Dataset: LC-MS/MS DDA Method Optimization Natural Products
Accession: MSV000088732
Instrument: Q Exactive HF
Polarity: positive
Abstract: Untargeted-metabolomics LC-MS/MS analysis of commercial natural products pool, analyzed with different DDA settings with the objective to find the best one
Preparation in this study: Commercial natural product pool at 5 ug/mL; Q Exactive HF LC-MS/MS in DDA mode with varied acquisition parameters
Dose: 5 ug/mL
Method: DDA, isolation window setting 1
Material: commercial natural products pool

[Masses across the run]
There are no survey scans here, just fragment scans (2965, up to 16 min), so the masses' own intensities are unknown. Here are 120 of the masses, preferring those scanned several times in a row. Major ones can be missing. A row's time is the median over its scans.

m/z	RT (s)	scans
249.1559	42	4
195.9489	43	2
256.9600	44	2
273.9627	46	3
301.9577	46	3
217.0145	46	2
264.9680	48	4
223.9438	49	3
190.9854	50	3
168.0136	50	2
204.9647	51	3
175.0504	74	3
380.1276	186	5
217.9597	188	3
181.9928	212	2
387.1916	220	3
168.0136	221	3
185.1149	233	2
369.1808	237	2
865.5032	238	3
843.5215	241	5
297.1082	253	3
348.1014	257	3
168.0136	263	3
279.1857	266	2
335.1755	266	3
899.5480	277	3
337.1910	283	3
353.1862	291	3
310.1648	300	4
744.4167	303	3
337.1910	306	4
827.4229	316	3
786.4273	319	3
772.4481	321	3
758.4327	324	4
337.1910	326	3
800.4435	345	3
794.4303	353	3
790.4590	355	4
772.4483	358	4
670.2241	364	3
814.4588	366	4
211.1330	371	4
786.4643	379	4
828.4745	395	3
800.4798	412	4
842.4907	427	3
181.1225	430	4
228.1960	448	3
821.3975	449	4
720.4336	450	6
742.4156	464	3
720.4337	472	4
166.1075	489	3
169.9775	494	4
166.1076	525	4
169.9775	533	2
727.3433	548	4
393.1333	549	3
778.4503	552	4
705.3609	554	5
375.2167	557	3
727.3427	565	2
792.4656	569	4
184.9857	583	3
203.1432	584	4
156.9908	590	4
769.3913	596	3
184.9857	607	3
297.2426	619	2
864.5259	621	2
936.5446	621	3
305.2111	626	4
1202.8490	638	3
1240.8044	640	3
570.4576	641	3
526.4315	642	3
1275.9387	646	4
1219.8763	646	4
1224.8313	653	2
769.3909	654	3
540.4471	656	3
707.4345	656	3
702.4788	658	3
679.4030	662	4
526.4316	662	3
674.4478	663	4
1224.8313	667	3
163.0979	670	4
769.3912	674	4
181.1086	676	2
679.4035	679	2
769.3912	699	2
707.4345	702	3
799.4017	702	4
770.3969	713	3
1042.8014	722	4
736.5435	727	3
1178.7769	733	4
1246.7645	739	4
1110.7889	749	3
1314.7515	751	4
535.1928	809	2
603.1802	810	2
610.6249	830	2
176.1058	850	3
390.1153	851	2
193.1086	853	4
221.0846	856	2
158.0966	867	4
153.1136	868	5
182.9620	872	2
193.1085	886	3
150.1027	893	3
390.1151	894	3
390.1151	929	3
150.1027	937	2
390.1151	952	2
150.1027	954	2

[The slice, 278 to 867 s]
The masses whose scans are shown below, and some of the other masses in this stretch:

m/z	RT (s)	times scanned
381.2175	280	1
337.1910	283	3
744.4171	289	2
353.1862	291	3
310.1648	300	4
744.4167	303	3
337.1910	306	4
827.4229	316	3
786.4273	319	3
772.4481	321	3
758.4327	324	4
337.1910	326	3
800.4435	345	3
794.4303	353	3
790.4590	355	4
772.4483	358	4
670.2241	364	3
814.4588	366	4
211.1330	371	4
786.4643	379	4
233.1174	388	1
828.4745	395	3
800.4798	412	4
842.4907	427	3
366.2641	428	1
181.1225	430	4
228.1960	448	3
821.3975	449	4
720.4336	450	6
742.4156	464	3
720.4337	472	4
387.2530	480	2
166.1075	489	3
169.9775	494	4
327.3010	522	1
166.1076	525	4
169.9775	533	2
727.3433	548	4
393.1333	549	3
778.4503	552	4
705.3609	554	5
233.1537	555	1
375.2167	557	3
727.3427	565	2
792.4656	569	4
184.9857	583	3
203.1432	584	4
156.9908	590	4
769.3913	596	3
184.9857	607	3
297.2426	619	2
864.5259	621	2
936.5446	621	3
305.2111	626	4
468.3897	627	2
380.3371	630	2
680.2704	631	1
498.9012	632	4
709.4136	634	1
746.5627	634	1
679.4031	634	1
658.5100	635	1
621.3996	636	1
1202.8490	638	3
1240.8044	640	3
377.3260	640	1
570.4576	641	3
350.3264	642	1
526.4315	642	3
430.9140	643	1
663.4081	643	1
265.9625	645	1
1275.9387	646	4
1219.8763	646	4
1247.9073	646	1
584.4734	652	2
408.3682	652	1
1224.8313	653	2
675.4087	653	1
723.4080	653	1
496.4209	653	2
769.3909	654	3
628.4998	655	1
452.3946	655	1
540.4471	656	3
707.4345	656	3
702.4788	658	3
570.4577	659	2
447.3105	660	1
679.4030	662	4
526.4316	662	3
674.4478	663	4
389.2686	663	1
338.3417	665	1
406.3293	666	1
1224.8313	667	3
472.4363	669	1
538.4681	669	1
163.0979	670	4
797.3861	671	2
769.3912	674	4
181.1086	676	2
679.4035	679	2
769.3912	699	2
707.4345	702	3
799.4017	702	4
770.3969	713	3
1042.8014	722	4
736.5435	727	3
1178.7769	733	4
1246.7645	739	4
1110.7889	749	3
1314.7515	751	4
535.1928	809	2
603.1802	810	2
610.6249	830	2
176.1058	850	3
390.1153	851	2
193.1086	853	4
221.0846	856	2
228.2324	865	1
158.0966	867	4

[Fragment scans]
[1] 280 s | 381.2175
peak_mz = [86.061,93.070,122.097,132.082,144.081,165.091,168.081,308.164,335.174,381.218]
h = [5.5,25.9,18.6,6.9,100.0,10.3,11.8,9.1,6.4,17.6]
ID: Likely formula C23H28N2O3 ([M+H]+, ion C23H29N2O3+).
Peaks: m/z 381.218 C23H29N2O3+ precursor; m/z 308.164 C20H22NO2+ loss of C3H7NO; m/z 168.081 C12H10N+; m/z 165.091 C10H13O2+; m/z 144.081 C10H10N+; m/z 132.082 C9H10N+; m/z 122.097 C8H12N+; m/z 93.070 C7H9+; m/z 86.061 C4H8NO+

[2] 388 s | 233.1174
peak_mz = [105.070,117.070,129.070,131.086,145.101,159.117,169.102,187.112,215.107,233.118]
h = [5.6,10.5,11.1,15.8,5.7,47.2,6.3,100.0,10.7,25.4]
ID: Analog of Arglabin (C=C1C(=O)OC2C1CCC1(C)OC13CC=C(C)C23); mass difference -14.0157, -CH2. Formula C14H16O3, [M+H]+. Most simply one CH2 fewer (demethylated form or lower homolog), position undetermined. The scaffold is a hypothesis.
Peaks: m/z 233.118 C14H17O3+ precursor; m/z 215.107 C14H15O2+ loss of H2O; m/z 187.112 C13H15O+ loss of CH2O2; m/z 169.102 C13H13+ loss of CH2O2 + H2O; m/z 159.117 C12H15+ loss of C2H2O3; m/z 145.101 C11H13+ loss of C3H4O3; m/z 131.086 C10H11+ loss of C4H6O3; m/z 129.070 C10H9+ loss of C4H8O3; m/z 117.070 C9H9+ loss of C5H8O3; m/z 105.070 C8H9+ loss of C6H8O3

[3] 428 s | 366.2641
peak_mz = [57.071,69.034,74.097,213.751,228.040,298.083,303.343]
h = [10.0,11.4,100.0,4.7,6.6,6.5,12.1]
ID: Ion formula C21H36NO4+; adduct and structure open.
Peaks: m/z 74.097 C4H12N+; m/z 69.034 C4H5O+; m/z 57.071 C4H9+

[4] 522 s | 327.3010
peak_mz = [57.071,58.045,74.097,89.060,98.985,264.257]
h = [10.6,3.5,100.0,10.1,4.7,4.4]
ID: Ion formula C19H39N2O2+; adduct and structure open.
Possible structures for C19H38N2O2 [M+H]+ (probability): N,N,N',N'-tetraethylundecanediamide, CCN(CC)C(=O)CCCCCCCCCC(=O)N(CC)CC 16%; other 84%
Peaks: m/z 74.097 C4H12N+; m/z 57.071 C4H9+

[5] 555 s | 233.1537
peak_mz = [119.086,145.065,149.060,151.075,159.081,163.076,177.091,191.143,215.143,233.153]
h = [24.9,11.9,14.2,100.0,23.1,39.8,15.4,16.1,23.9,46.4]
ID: Ion formula C15H21O2+; adduct and structure open.
Peaks: m/z 233.153 C15H21O2+ precursor; m/z 215.143 C15H19O+ loss of H2O; m/z 191.143 C13H19O+ loss of C2H2O; m/z 177.091 C11H13O2+ loss of C4H8; m/z 163.076 C10H11O2+ loss of C5H10; m/z 159.081 C11H11O+ loss of C4H10O; m/z 151.075 C9H11O2+ loss of C6H10; m/z 149.060 C9H9O2+ loss of C6H12; m/z 145.065 C10H9O+ loss of C5H12O; m/z 119.086 C9H11+ loss of C6H10O2

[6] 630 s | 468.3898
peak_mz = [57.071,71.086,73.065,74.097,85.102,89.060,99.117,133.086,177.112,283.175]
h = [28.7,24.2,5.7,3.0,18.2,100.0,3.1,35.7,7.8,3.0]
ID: [M+NH4]+ of C24H50O7; a weak lead is Hexaethylene glycol monododecyl ether, CCCCCCCCCCCCOCCOCCOCCOCCOCCOCCO or something close to it.
Peaks: m/z 85.102 C6H13+; m/z 73.065 C4H9O+; m/z 71.086 C5H11+; m/z 57.071 C4H9+

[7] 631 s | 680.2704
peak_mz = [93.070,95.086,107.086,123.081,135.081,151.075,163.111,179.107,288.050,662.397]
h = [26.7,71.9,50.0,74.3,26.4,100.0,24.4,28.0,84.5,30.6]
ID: Likely formula C36H41NO12 ([M+H]+, ion C36H42NO12+). Likely class: Naphthofurans.
Peaks: m/z 288.050 C14H10NO6+; m/z 179.107 C11H15O2+; m/z 163.111 C11H15O+; m/z 151.075 C9H11O2+; m/z 135.081 C9H11O+; m/z 123.081 C8H11O+; m/z 107.086 C8H11+; m/z 95.086 C7H11+; m/z 93.070 C7H9+

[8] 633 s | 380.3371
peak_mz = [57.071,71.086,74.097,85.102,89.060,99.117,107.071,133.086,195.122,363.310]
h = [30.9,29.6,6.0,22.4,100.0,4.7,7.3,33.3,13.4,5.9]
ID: Likely 3,6,9,12-Tetraoxatetracosan-1-ol, CCCCCCCCCCCCOCCOCCOCCOCCO or a close isomer (C20H42O5, [M+NH4]+).
Peaks: m/z 363.310 C20H43O5+ loss of NH3; m/z 195.122 C8H19O5+ loss of C12H27N; m/z 107.071 C4H11O3+; m/z 99.117 C7H15+; m/z 85.102 C6H13+; m/z 71.086 C5H11+; m/z 57.071 C4H9+

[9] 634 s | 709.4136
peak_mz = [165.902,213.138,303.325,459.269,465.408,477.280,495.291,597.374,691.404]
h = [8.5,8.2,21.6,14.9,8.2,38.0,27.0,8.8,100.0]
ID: Best ion formula, uncertain: C36H62NaO12+. A better scan would help confirm this.

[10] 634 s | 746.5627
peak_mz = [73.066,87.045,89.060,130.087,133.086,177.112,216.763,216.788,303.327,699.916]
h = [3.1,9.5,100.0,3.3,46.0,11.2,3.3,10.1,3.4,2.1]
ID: Likely formula C37H76O13 ([M+NH4]+, ion C37H80NO13+).
Possible structures for C37H76O13 [M+NH4]+ (probability): CCCCCCCCCCCCCOCCOCCOCCOCCOCCOCCOCCOCCOCCOCCOCCOCCO 46%; CC(C)CCCCCCCCCCOCCOCCOCCOCCOCCOCCOCCOCCOCCOCCOCCOCCO 4%; other 50%
Peaks: m/z 177.112 C8H17O4+; m/z 133.086 C6H13O3+; m/z 89.060 C4H9O2+; m/z 87.045 C4H7O2+

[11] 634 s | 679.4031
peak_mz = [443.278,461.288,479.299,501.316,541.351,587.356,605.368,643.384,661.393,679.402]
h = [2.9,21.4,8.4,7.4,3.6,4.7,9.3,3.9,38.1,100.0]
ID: [M+Na]+ of C35H60O11; a weak lead is CCC1(C2OC(C3OC(O)(CO)C(C)CC3C)CC2C)CCC(C2(C)CCC3(CC(O)C(C)C(C(C)C(O)C(C)C(=O)O)O3)O2)O1 or something close to it.
Possible structures for C35H60O11 [M+Na]+ (probability): CCC1(C2OC(C3OC(O)(CO)C(C)CC3C)CC2C)CCC(C2(C)CCC3(CC(O)C(C)C(C(C)C(O)C(C)C(=O)O)O3)O2)O1 34%; CCC1(C2OC(C3OC(O)(CO)C(C)CC3C)CC2C)CCC(C2(C)CCC3(CC(O)C(C)C(C(C)C(O)CCC(=O)O)O3)O2)O1 4%; CCC1(C2CCC(C)(C3OC(C4OC(O)(CO)C(C)CC4C)CC3C)O2)CCC2(CC(O)C(C)C(C(C)C(O)C(C)C(=O)O)O2)O1 (in silico) 4%; Monensin B, COC(C(C)C(=O)O)C(C)C1OC2(CCC(C)(C3CCC(C)(C4OC(C5OC(O)(CO)C(C)CC5C)CC4C)O3)O2)CC(O)C1C 4%; other 54%
Peaks: m/z 679.402 C35H60NaO11+ precursor; m/z 661.393 C35H58NaO10+ loss of H2O; m/z 587.356 C32H52NaO8+ loss of C3H8O3; m/z 541.351 C31H50NaO6+ loss of C4H10O5; m/z 479.299 C25H44NaO7+; m/z 461.288 C25H42NaO6+; m/z 443.278 C25H40NaO5+

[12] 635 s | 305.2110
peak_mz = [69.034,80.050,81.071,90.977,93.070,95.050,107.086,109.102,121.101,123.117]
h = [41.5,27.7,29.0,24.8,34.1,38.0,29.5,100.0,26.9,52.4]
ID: Likely formula C19H28O3 ([M+H]+, ion C19H29O3+).
Peaks: m/z 123.117 C9H15+ loss of C10H14O3; m/z 121.101 C9H13+ loss of C10H16O3; m/z 109.102 C8H13+ loss of C11H16O3; m/z 107.086 C8H11+ loss of C11H18O3; m/z 95.050 C6H7O+; m/z 93.070 C7H9+; m/z 81.071 C6H9+; m/z 69.034 C4H5O+

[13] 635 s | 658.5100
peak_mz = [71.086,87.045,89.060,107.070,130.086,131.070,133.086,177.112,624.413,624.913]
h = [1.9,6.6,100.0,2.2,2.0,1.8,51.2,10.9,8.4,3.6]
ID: Likely formula C33H68O11 ([M+NH4]+, ion C33H72NO11+). Likely class: Organooxygen compounds.
Possible structures for C33H68O11 [M+NH4]+ (probability): C13-Alcohol-10-ethoxylate, CCCCCCCCCCCCCOCCOCCOCCOCCOCCOCCOCCOCCOCCOCCO 23%; CCCCCCCCCCCC(C)OCCOCCOCCOCCOCCOCCOCCOCCOCCOCCO 20%; CC(C)CCCCCCCCCCOCCOCCOCCOCCOCCOCCOCCOCCOCCOCCO 5%; other 52%
Peaks: m/z 177.112 C8H17O4+; m/z 133.086 C6H13O3+; m/z 89.060 C4H9O2+; m/z 87.045 C4H7O2+

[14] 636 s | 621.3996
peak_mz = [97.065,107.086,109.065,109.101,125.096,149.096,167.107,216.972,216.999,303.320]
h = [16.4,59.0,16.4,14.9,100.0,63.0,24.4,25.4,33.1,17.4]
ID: Best ion formula, uncertain: C35H57O9+.
Peaks: m/z 216.999 C7H5O8+; m/z 167.107 C10H15O2+; m/z 149.096 C10H13O+; m/z 125.096 C8H13O+; m/z 109.101 C8H13+; m/z 109.065 C7H9O+; m/z 107.086 C8H11+; m/z 97.065 C6H9O+

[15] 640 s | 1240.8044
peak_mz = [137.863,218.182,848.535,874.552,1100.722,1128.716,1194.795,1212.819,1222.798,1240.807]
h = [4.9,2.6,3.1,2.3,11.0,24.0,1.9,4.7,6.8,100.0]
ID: [M+K]+ of C62H111N11O12; a weak lead is CC=CCC(C)C(O)C1C(=O)NC(CC)C(=O)N(C)CC(=O)N(C)C(CC(C)C)C(=O)NC(C(C)C)C(=O)N(C)C(CC(C)C)C(=O)NC(C)C(=O)NC(C)C(=O)N(C)C(CC(C)C)C(=O)N(CC)C(C(C)C)C(=O)N(C)C(C(C)C)C(=O)N1C or something close to it.
Peaks: m/z 1240.807 C62H111KN11O12+ precursor; m/z 1222.798 C62H109KN11O11+ loss of H2O; m/z 1128.716 C55H99KN11O11+ loss of C7H12O

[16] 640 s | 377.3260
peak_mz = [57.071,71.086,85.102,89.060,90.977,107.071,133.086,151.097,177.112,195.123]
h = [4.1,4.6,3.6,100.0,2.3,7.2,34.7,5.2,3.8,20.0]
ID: [M+H]+ of C21H44O5; a weak lead is 2-[2-[2-(2-tridecoxyethoxy)ethoxy]ethoxy]ethanol, CCCCCCCCCCCCCOCCOCCOCCOCCO or something close to it. Likely class: Organooxygen compounds.
Peaks: m/z 195.123 C8H19O5+ loss of C13H26; m/z 151.097 C6H15O4+; m/z 107.071 C4H11O3+; m/z 71.086 C5H11+; m/z 57.071 C4H9+

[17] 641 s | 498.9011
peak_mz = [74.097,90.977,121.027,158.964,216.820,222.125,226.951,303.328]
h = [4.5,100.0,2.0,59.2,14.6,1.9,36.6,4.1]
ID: Reads as salt cluster ion.

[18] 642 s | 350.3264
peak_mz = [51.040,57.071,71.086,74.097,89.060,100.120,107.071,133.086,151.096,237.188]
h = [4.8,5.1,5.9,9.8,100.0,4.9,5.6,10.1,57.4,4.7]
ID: [M+NH4]+ of C19H40O4; a weak lead is 2-[2-(2-tridecoxyethoxy)ethoxy]ethanol, CCCCCCCCCCCCCOCCOCCOCCO or something close to it.
Peaks: m/z 151.096 C6H15O4+ loss of C13H29N; m/z 107.071 C4H11O3+; m/z 71.086 C5H11+; m/z 57.071 C4H9+

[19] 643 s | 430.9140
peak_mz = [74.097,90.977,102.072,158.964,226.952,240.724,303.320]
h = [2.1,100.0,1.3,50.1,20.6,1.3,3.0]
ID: Reads as salt cluster ion.

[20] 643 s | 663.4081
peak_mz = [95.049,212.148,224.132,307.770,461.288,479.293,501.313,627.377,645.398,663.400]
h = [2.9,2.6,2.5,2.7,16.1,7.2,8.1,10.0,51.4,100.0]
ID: Mass differences fit H2O to 645.398. By mass alone: 95.049 C6H7O+.

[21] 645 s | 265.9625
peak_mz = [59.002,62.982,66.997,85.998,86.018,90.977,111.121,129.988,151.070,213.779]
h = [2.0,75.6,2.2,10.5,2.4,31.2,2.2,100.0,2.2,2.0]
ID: Reads as inorganic or metal-containing ion.

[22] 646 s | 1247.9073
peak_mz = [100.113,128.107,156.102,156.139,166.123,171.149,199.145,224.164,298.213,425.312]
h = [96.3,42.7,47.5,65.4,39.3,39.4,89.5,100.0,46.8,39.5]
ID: Likely formula C64H115N11O12 ([M+NH4]+, ion C64H119N12O12+). Likely class: Peptidomimetics.
Possible structures for C64H115N11O12 [M+NH4]+ (probability): CC=CCC(C)C(O)C1C(=O)NC(CC)C(=O)N(C)CC(=O)N(C)C(CC(C)C)C(=O)NC(C(C)C)C(=O)N(C)C(CC(C)C)C(=O)NC(C(C)C)C(=O)NC(C)C(=O)N(C)C(CC(C)C)C(=O)N(C)C(CC(C)C)C(=O)N(C)C(C(C)C)C(=O)N1C 19%; CC=CCC(C)C(O)C1C(=O)NC(CCC)C(=O)N(C)CC(=O)N(C)C(CC(C)C)C(=O)NC(CC(C)C)C(=O)N(C)C(CC(C)C)C(=O)NC(C)C(=O)NC(C)C(=O)N(C)C(CC(C)C)C(=O)N(C)C(CC(C)C)C(=O)N(C)C(C(C)C)C(=O)N1C 3%; other 78%
Peaks: m/z 298.213 C15H28N3O3+; m/z 224.164 C13H22NO2+; m/z 199.145 C10H19N2O2+; m/z 171.149 C9H19N2O+; m/z 166.123 C10H16NO+; m/z 156.139 C9H18NO+; m/z 156.102 C8H14NO2+; m/z 128.107 C7H14NO+; m/z 100.113 C6H14N+

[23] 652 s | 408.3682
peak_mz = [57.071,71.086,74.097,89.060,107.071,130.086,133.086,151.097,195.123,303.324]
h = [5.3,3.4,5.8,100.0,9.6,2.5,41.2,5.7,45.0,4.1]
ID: [M+NH4]+ of C22H46O5; a weak lead is 2-[2-[2-(2-tetradecoxyethoxy)ethoxy]ethoxy]ethanol, CCCCCCCCCCCCCCOCCOCCOCCOCCO or something close to it.
Peaks: m/z 195.123 C8H19O5+; m/z 151.097 C6H15O4+; m/z 107.071 C4H11O3+; m/z 57.071 C4H9+

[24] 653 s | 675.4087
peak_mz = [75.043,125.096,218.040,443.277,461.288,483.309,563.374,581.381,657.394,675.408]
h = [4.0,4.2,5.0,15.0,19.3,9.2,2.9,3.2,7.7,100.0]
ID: Likely formula C36H60O10 ([M+Na]+, ion C36H60NaO10+).
Possible structures for C36H60O10 [M+Na]+ (probability): CCC1(C2OC(C3OC(C)(O)C(C)CC3C)CC2C)C=CC(C2(C)CCC3(CC(O)C(C)C(C(C)C(OC)C(C)C(=O)O)O3)O2)O1 (in silico) 15%; CCC12CCC(O1)C1(C)CCC3(CC(O)C(C)C(O3)C(C)C(OC)C(C)C(=O)OCC3(O)OC(C(C)CC3C)C3CC(C)C2O3)O1 8%; other 77%
Peaks: m/z 675.408 C36H60NaO10+ precursor; m/z 581.381 C34H54NaO6+ loss of C2H6O4; m/z 483.309 C28H44NaO5+ loss of C8H16O5; m/z 461.288 C25H42NaO6+; m/z 443.277 C25H40NaO5+; m/z 125.096 C8H13O+; m/z 75.043 C3H7O2+

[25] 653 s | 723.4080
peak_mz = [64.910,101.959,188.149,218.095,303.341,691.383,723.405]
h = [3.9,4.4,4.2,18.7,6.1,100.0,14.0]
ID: Likely formula C37H64O11 ([M+K]+, ion C37H64KO11+). This ion alone may not settle the call.
Peaks: m/z 723.405 C37H64KO11+ precursor; m/z 691.383 C36H60KO10+ loss of CH4O; m/z 218.095 C13H14O3+•

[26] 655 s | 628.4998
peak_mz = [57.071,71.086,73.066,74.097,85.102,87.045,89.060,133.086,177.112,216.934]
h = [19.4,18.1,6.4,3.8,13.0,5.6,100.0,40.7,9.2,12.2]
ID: Likely formula C32H66O10 ([M+NH4]+, ion C32H70NO10+). Likely class: Organooxygen compounds.
Possible structures for C32H66O10 [M+NH4]+ (probability): CCCCCCCCCCCCCCOCCOCCOCCOCCOCCOCCOCCOCCOCCO 50%; other 50%
Peaks: m/z 177.112 C8H17O4+; m/z 133.086 C6H13O3+; m/z 89.060 C4H9O2+; m/z 87.045 C4H7O2+; m/z 85.102 C6H13+; m/z 73.066 C4H9O+; m/z 71.086 C5H11+; m/z 57.071 C4H9+

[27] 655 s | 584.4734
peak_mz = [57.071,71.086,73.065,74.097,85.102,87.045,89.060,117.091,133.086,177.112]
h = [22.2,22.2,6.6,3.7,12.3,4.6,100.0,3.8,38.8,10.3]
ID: [M+NH4]+ of C30H62O9; a weak lead is CCCCCCCCCCCCCCOCCOCCOCCOCCOCCOCCOCCOCCO or something close to it. Likely class: Organooxygen compounds.
Peaks: m/z 177.112 C8H17O4+; m/z 133.086 C6H13O3+; m/z 89.060 C4H9O2+; m/z 87.045 C4H7O2+; m/z 85.102 C6H13+; m/z 73.065 C4H9O+; m/z 71.086 C5H11+; m/z 57.071 C4H9+

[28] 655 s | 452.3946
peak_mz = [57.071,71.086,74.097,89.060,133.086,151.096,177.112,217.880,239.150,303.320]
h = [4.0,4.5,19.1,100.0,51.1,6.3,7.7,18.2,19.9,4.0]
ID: [M+NH4]+ of C24H50O6; a weak lead is CCCCCCCCCCCCCCOCCOCCOCCOCCOCCO or something close to it.
Peaks: m/z 239.150 C10H23O6+; m/z 151.096 C6H15O4+; m/z 71.086 C5H11+; m/z 57.071 C4H9+

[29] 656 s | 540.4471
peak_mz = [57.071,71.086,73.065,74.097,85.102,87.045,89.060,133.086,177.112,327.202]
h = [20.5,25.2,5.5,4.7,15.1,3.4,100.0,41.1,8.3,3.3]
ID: Likely formula C28H58O8 ([M+NH4]+, ion C28H62NO8+).
Possible structures for C28H58O8 [M+NH4]+ (probability): CCCCCCCCCCCCCCOCCOCCOCCOCCOCCOCCOCCO 48%; other 52%
Peaks: m/z 85.102 C6H13+; m/z 73.065 C4H9O+; m/z 71.086 C5H11+; m/z 57.071 C4H9+

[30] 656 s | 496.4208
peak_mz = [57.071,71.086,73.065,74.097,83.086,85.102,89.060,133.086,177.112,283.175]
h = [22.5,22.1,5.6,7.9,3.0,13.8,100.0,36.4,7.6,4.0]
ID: [M+NH4]+ of C26H54O7; a weak lead is 3,6,9,12,15,18-Hexaoxadotriacontan-1-ol, CCCCCCCCCCCCCCOCCOCCOCCOCCOCCOCCO or something close to it.
Peaks: m/z 283.175 C12H27O7+; m/z 85.102 C6H13+; m/z 73.065 C4H9O+; m/z 71.086 C5H11+; m/z 57.071 C4H9+

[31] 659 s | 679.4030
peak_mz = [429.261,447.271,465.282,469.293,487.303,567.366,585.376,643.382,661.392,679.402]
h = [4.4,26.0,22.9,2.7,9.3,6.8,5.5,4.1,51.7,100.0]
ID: [M+Na]+ of C35H60O11; a weak lead is Monensin B, COC(C(C)C(=O)O)C(C)C1OC2(CCC(C)(C3CCC(C)(C4OC(C5OC(O)(CO)C(C)CC5C)CC4C)O3)O2)CC(O)C1C or something close to it.
Possible structures for C35H60O11 [M+Na]+ (probability): Monensin B, COC(C(C)C(=O)O)C(C)C1OC2(CCC(C)(C3CCC(C)(C4OC(C5OC(O)(CO)C(C)CC5C)CC4C)O3)O2)CC(O)C1C 43%; other 57%
Peaks: m/z 679.402 C35H60NaO11+ precursor; m/z 661.392 C35H58NaO10+ loss of H2O; m/z 585.376 C33H54NaO7+ loss of C2H6O4; m/z 487.303 C27H44NaO6+ loss of C8H16O5; m/z 469.293 C27H42NaO5+; m/z 465.282 C24H42NaO7+; m/z 447.271 C24H40NaO6+; m/z 429.261 C24H38NaO5+

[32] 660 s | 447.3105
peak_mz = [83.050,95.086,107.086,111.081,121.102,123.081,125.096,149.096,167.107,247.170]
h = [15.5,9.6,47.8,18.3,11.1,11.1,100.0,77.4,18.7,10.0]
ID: Best ion formula, uncertain: C27H43O5+.
Peaks: m/z 247.170 C16H23O2+; m/z 167.107 C10H15O2+; m/z 149.096 C10H13O+; m/z 125.096 C8H13O+; m/z 123.081 C8H11O+; m/z 121.102 C9H13+; m/z 111.081 C7H11O+; m/z 107.086 C8H11+; m/z 95.086 C7H11+; m/z 83.050 C5H7O+

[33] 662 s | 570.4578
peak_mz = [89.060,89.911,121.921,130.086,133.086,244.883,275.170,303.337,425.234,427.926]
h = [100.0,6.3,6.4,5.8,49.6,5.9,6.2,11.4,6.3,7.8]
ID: Likely formula C29H60O9 ([M+NH4]+, ion C29H64NO9+). A better scan would help confirm this.
Possible structures for C29H60O9 [M+NH4]+ (probability): CCCCCCCCCCCCCOCCOCCOCCOCCOCCOCCOCCOCCO 29%; CC(C)CCCCCCCCCCOCCOCCOCCOCCOCCOCCOCCOCCO 4%; CCCCCCCCCCCCOCC(C)OCCOCCOCCOCCOCCOCCOCCO 3%; other 64%
Peaks: m/z 133.086 C6H13O3+; m/z 89.060 C4H9O2+

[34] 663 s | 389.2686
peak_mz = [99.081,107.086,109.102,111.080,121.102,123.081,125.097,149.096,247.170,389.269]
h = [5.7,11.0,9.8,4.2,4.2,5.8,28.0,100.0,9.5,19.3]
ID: Best ion formula, uncertain: C24H37O4+.
Peaks: m/z 389.269 C24H37O4+ precursor; m/z 247.170 C16H23O2+ loss of C8H14O2; m/z 149.096 C10H13O+; m/z 125.097 C8H13O+; m/z 123.081 C8H11O+; m/z 111.080 C7H11O+; m/z 109.102 C8H13+; m/z 107.086 C8H11+; m/z 99.081 C6H11O+

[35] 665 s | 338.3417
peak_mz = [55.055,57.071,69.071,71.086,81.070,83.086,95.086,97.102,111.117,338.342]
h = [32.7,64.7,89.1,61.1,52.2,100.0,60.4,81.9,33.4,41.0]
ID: Likely the lipid FA 22:1 amide (C22H43NO, [M+H]+).
Peaks: m/z 338.342 C22H44NO+ precursor; m/z 111.117 C8H15+; m/z 97.102 C7H13+; m/z 95.086 C7H11+; m/z 83.086 C6H11+; m/z 81.070 C6H9+; m/z 71.086 C5H11+; m/z 69.071 C5H9+; m/z 57.071 C4H9+; m/z 55.055 C4H7+

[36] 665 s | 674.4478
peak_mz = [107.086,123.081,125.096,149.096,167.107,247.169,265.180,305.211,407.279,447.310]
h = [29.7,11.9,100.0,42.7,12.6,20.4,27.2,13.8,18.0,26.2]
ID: Elutes with scan 31, and the two masses fit one molecule, C35H60O11, as [M+Na]+ there and [M+NH4]+ here. [M+NH4]+ of C35H60O11; a weak lead is Monensin B, COC(C(C)C(=O)O)C(C)C1OC2(CCC(C)(C3CCC(C)(C4OC(C5OC(O)(CO)C(C)CC5C)CC4C)O3)O2)CC(O)C1C or something close to it.
Possible structures for C35H60O11 [M+NH4]+ (probability): Monensin B, COC(C(C)C(=O)O)C(C)C1OC2(CCC(C)(C3CCC(C)(C4OC(C5OC(O)(CO)C(C)CC5C)CC4C)O3)O2)CC(O)C1C 42%; CCC1(C2OC(C3OC(O)(CO)C(C)CC3C)CC2C)CCC(C2(C)CCC3(CC(O)C(C)C(C(C)C(O)C(C)C(=O)O)O3)O2)O1 5%; other 53%
Peaks: m/z 407.279 C24H39O5+; m/z 305.211 C19H29O3+; m/z 265.180 C16H25O3+; m/z 247.169 C16H23O2+; m/z 167.107 C10H15O2+; m/z 149.096 C10H13O+; m/z 125.096 C8H13O+; m/z 123.081 C8H11O+; m/z 107.086 C8H11+

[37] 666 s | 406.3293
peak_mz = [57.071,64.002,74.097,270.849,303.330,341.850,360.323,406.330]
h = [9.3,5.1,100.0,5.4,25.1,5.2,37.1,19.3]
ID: Best ion formula, uncertain: C23H45NNaO3+. A better scan would help confirm this.
Possible structures for C23H45NO3 [M+Na]+ (probability): Serinolamide A, CCCCCCCCCCCCCC=CCCC(=O)N(C)C(CO)COC 21%; other 79%
Peaks: m/z 406.330 C23H45NNaO3+ precursor; m/z 360.323 C22H43NNaO+ loss of CH2O2; m/z 74.097 C4H12N+; m/z 57.071 C4H9+

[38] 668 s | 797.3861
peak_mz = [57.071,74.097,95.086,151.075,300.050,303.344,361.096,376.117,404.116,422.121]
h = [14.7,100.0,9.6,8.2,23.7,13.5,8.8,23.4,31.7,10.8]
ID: Likely formula C42H56N2O13 ([M+H]+, ion C42H57N2O13+). A better scan would help confirm this.
Peaks: m/z 422.121 C20H22O10+•; m/z 404.116 C26H16N2O3+•; m/z 300.050 C15H10NO6+; m/z 151.075 C9H11O2+; m/z 95.086 C7H11+; m/z 74.097 C4H12N+; m/z 57.071 C4H9+

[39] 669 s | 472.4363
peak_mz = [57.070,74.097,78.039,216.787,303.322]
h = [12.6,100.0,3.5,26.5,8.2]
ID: Best ion formula, uncertain: C28H58NO4+.
Peaks: m/z 74.097 C4H12N+; m/z 57.070 C4H9+

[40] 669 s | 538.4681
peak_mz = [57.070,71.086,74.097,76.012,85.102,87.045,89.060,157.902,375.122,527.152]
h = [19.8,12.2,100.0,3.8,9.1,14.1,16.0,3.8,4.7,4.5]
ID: Best ion formula, uncertain: C29H64NO7+.
Peaks: m/z 87.045 C4H7O2+; m/z 85.102 C6H13+; m/z 71.086 C5H11+; m/z 57.070 C4H9+

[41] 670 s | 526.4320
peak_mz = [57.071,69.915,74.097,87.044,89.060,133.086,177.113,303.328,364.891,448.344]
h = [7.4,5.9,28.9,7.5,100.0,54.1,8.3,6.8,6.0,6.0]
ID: Best ion formula, uncertain: C27H60NO8+.
Peaks: m/z 87.044 C4H7O2+; m/z 57.071 C4H9+

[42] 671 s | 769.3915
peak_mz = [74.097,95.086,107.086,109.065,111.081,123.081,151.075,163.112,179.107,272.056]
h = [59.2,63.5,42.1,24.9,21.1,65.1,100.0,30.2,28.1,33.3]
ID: Likely formula C41H56N2O12 ([M+H]+, ion C41H57N2O12+).
Possible structures for C41H56N2O12 [M+H]+ (probability): CCN(CC)C(=O)COc1cc2c(O)c3c(O)c(C)c4c(c13)C(=O)C(C)(OC=CC(OC)C(C)C(O)C(C)C(O)C(C)C(O)C(C)C=CC=C(C)C(=O)N2)O4 29%; CCCNCc1c2c(O)c3c(O)c(C)c4c(c3c1O)C(=O)C(C)(OC=CC(OC)C(C)C(OC(C)=O)C(C)C(O)C(C)C(O)C(C)C=CC=C(C)C(=O)N2)O4 7%; other 64%
Peaks: m/z 272.056 C14H10NO5+; m/z 179.107 C11H15O2+; m/z 163.112 C11H15O+; m/z 151.075 C9H11O2+; m/z 123.081 C8H11O+; m/z 111.081 C7H11O+; m/z 109.065 C7H9O+; m/z 107.086 C8H11+; m/z 95.086 C7H11+; m/z 74.097 C4H12N+

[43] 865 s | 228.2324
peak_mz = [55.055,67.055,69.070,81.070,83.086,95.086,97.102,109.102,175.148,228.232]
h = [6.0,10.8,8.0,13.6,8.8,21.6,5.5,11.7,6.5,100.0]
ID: Ion formula C14H30NO+; adduct and structure open.
Peaks: m/z 228.232 C14H30NO+ precursor; m/z 109.102 C8H13+; m/z 97.102 C7H13+ loss of C7H17NO; m/z 95.086 C7H11+; m/z 83.086 C6H11+ loss of C8H19NO; m/z 81.070 C6H9+; m/z 69.070 C5H9+ loss of C9H21NO; m/z 67.055 C5H7+; m/z 55.055 C4H7+ loss of C10H23NO

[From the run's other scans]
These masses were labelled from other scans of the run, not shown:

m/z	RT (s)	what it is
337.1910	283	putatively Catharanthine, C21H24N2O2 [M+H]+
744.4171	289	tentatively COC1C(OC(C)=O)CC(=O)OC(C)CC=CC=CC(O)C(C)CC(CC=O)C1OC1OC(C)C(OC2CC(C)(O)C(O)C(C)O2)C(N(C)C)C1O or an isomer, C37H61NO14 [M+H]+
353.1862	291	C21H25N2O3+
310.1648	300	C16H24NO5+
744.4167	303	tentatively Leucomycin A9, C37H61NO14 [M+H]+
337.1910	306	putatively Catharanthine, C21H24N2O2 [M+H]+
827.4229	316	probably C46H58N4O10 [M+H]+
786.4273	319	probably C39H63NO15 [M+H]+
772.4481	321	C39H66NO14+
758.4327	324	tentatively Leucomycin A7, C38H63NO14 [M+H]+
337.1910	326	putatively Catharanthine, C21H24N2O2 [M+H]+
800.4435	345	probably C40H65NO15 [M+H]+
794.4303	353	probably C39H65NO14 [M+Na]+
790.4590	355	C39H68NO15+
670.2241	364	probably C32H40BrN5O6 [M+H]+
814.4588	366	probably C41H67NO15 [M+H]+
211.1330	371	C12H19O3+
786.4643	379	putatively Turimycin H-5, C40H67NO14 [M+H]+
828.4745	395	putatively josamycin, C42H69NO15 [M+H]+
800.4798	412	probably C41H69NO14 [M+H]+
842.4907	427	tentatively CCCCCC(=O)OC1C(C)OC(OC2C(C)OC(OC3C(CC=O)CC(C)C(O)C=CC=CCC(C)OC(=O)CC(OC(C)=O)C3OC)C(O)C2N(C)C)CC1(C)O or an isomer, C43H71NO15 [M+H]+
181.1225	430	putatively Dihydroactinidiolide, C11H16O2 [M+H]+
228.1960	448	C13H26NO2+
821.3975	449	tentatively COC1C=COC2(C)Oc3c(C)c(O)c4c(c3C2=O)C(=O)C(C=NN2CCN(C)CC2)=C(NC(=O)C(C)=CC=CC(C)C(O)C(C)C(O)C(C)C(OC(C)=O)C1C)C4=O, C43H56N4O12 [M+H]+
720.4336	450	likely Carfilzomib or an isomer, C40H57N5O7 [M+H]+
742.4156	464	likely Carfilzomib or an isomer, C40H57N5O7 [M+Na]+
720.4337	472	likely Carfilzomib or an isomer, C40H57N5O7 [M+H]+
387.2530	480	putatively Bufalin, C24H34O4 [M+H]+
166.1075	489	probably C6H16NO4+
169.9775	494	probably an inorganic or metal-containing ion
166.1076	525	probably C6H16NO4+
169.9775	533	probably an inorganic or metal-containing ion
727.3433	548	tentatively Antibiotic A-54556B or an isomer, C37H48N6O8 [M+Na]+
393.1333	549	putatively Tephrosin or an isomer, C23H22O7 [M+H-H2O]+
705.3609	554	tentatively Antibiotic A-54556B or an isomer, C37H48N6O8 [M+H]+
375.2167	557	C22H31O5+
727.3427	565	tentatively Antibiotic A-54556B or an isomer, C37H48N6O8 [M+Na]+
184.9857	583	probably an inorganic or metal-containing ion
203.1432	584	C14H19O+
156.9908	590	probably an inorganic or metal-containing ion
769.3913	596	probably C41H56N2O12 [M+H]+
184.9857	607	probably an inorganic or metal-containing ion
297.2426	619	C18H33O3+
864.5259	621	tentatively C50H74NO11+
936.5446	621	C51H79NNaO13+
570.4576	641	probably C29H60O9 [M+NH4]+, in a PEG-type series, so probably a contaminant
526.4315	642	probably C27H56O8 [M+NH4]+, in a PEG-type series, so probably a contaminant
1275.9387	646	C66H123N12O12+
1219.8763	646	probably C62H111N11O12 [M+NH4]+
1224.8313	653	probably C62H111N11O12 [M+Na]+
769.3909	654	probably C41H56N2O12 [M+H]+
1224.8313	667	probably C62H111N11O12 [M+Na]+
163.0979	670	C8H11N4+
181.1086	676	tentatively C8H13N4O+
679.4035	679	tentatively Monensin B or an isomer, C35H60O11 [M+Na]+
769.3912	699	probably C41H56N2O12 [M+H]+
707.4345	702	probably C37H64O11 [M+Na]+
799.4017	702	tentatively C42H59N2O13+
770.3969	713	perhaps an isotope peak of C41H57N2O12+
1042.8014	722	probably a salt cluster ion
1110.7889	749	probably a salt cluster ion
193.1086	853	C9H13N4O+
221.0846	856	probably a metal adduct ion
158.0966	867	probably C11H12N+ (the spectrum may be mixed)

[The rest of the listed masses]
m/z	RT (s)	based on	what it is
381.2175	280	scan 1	probably C23H28N2O3 [M+H]+
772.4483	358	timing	probably [M+H]+ of the molecule that gives 794.4303 (C39H65NO14)
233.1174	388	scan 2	probably C14H16O3 [M+H]+
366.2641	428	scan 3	C21H36NO4+
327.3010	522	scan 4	C19H39N2O2+
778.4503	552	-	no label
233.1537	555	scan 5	C15H21O2+
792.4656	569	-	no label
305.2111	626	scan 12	probably C19H28O3 [M+H]+
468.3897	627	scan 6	tentatively Hexaethylene glycol monododecyl ether or an isomer, C24H50O7 [M+NH4]+, usually a lab contaminant
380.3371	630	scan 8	likely 3,6,9,12-Tetraoxatetracosan-1-ol or an isomer, C20H42O5 [M+NH4]+, usually a lab contaminant
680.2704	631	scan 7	probably C36H41NO12 [M+H]+
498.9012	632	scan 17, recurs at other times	probably a salt cluster ion (perhaps background, or a peak's tail)
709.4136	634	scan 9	tentatively C36H62NaO12+
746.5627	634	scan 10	probably C37H76O13 [M+NH4]+
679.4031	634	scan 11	tentatively CCC1(C2OC(C3OC(O)(CO)C(C)CC3C)CC2C)CCC(C2(C)CCC3(CC(O)C(C)C(C(C)C(O)C(C)C(=O)O)O3)O2)O1 or an isomer, C35H60O11 [M+Na]+
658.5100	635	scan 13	probably C33H68O11 [M+NH4]+
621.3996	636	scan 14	tentatively C35H57O9+
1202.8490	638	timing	probably [M+H]+ of the molecule that gives 1240.8044 (C62H111N11O12)
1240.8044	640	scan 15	tentatively CC=CCC(C)C(O)C1C(=O)NC(CC)C(=O)N(C)CC(=O)N(C)C(CC(C)C)C(=O)NC(C(C)C)C(=O)N(C)C(CC(C)C)C(=O)NC(C)C(=O)NC(C)C(=O)N(C)C(CC(C)C)C(=O)N(CC)C(C(C)C)C(=O)N(C)C(C(C)C)C(=O)N1C or an isomer, C62H111N11O12 [M+K]+
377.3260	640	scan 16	tentatively 2-[2-[2-(2-tridecoxyethoxy)ethoxy]ethoxy]ethanol or an isomer, C21H44O5 [M+H]+, usually a lab contaminant
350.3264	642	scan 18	tentatively 2-[2-(2-tridecoxyethoxy)ethoxy]ethanol or an isomer, C19H40O4 [M+NH4]+, usually a lab contaminant
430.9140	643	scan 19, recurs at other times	probably a salt cluster ion (perhaps background, or a peak's tail)
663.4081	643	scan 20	no label
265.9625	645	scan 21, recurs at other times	probably an inorganic or metal-containing ion (perhaps background, or a peak's tail)
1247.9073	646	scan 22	probably C64H115N11O12 [M+NH4]+
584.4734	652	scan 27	tentatively CCCCCCCCCCCCCCOCCOCCOCCOCCOCCOCCOCCOCCO or an isomer, C30H62O9 [M+NH4]+, usually a lab contaminant
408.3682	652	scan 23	tentatively 2-[2-[2-(2-tetradecoxyethoxy)ethoxy]ethoxy]ethanol or an isomer, C22H46O5 [M+NH4]+, usually a lab contaminant
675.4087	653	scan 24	probably C36H60O10 [M+Na]+
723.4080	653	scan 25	probably C37H64O11 [M+K]+
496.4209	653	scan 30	tentatively 3,6,9,12,15,18-Hexaoxadotriacontan-1-ol or an isomer, C26H54O7 [M+NH4]+, usually a lab contaminant
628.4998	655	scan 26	probably C32H66O10 [M+NH4]+, in a PEG-type series, so probably a contaminant
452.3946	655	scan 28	tentatively CCCCCCCCCCCCCCOCCOCCOCCOCCOCCO or an isomer, C24H50O6 [M+NH4]+, usually a lab contaminant
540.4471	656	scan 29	probably C28H58O8 [M+NH4]+, in a PEG-type series, so probably a contaminant
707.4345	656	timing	probably [M+Na]+ of the molecule that gives 723.4080 (C37H64O11)
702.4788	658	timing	probably [M+NH4]+ of the molecule that gives 723.4080 (C37H64O11)
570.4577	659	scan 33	probably C29H60O9 [M+NH4]+, in a PEG-type series, so probably a contaminant
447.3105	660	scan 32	tentatively C27H43O5+
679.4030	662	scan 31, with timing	probably [M+Na]+ of the molecule that gives 674.4478 (tentatively Monensin B or an isomer)
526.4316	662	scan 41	tentatively C27H60NO8+, in a PEG-type series, so probably a contaminant
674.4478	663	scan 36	tentatively Monensin B or an isomer, C35H60O11 [M+NH4]+
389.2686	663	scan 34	tentatively C24H37O4+
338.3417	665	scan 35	likely FA 22:1 amide, C22H43NO [M+H]+, usually a lab contaminant
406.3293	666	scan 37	tentatively C23H45NNaO3+
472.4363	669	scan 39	tentatively C28H58NO4+
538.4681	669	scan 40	tentatively C29H64NO7+
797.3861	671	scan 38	probably C42H56N2O13 [M+H]+
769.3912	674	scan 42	probably C41H56N2O12 [M+H]+
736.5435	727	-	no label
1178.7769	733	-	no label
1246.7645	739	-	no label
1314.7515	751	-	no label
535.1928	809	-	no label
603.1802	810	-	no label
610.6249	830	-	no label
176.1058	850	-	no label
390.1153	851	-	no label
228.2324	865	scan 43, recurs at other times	C14H30NO+ (perhaps background, or a peak's tail)

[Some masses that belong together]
- At 353 s, 2 masses probably come from one molecule, C39H65NO14: 794.4303 [M+Na]+ and 772.4483 [M+H]+.
- At 640 s, 2 masses probably come from one molecule, tentatively CC=CCC(C)C(O)C1C(=O)NC(CC)C(=O)N(C)CC(=O)N(C)C(CC(C)C)C(=O)NC(C(C)C)C(=O)N(C)C(CC(C)C)C(=O)NC(C)C(=O)NC(C)C(=O)N(C)C(CC(C)C)C(=O)N(CC)C(C(C)C)C(=O)N(C)C(C(C)C)C(=O)N1C or an isomer (C62H111N11O12): 1240.8044 [M+K]+ and 1202.8490 [M+H]+.
- At 653 s, 3 masses probably come from one molecule, C37H64O11: 723.4080 [M+K]+, 707.4345 [M+Na]+ and 702.4788 [M+NH4]+.
- At 663 s, 2 masses probably come from one molecule, tentatively Monensin B or an isomer (C35H60O11): 674.4478 [M+NH4]+ and 679.4030 [M+Na]+.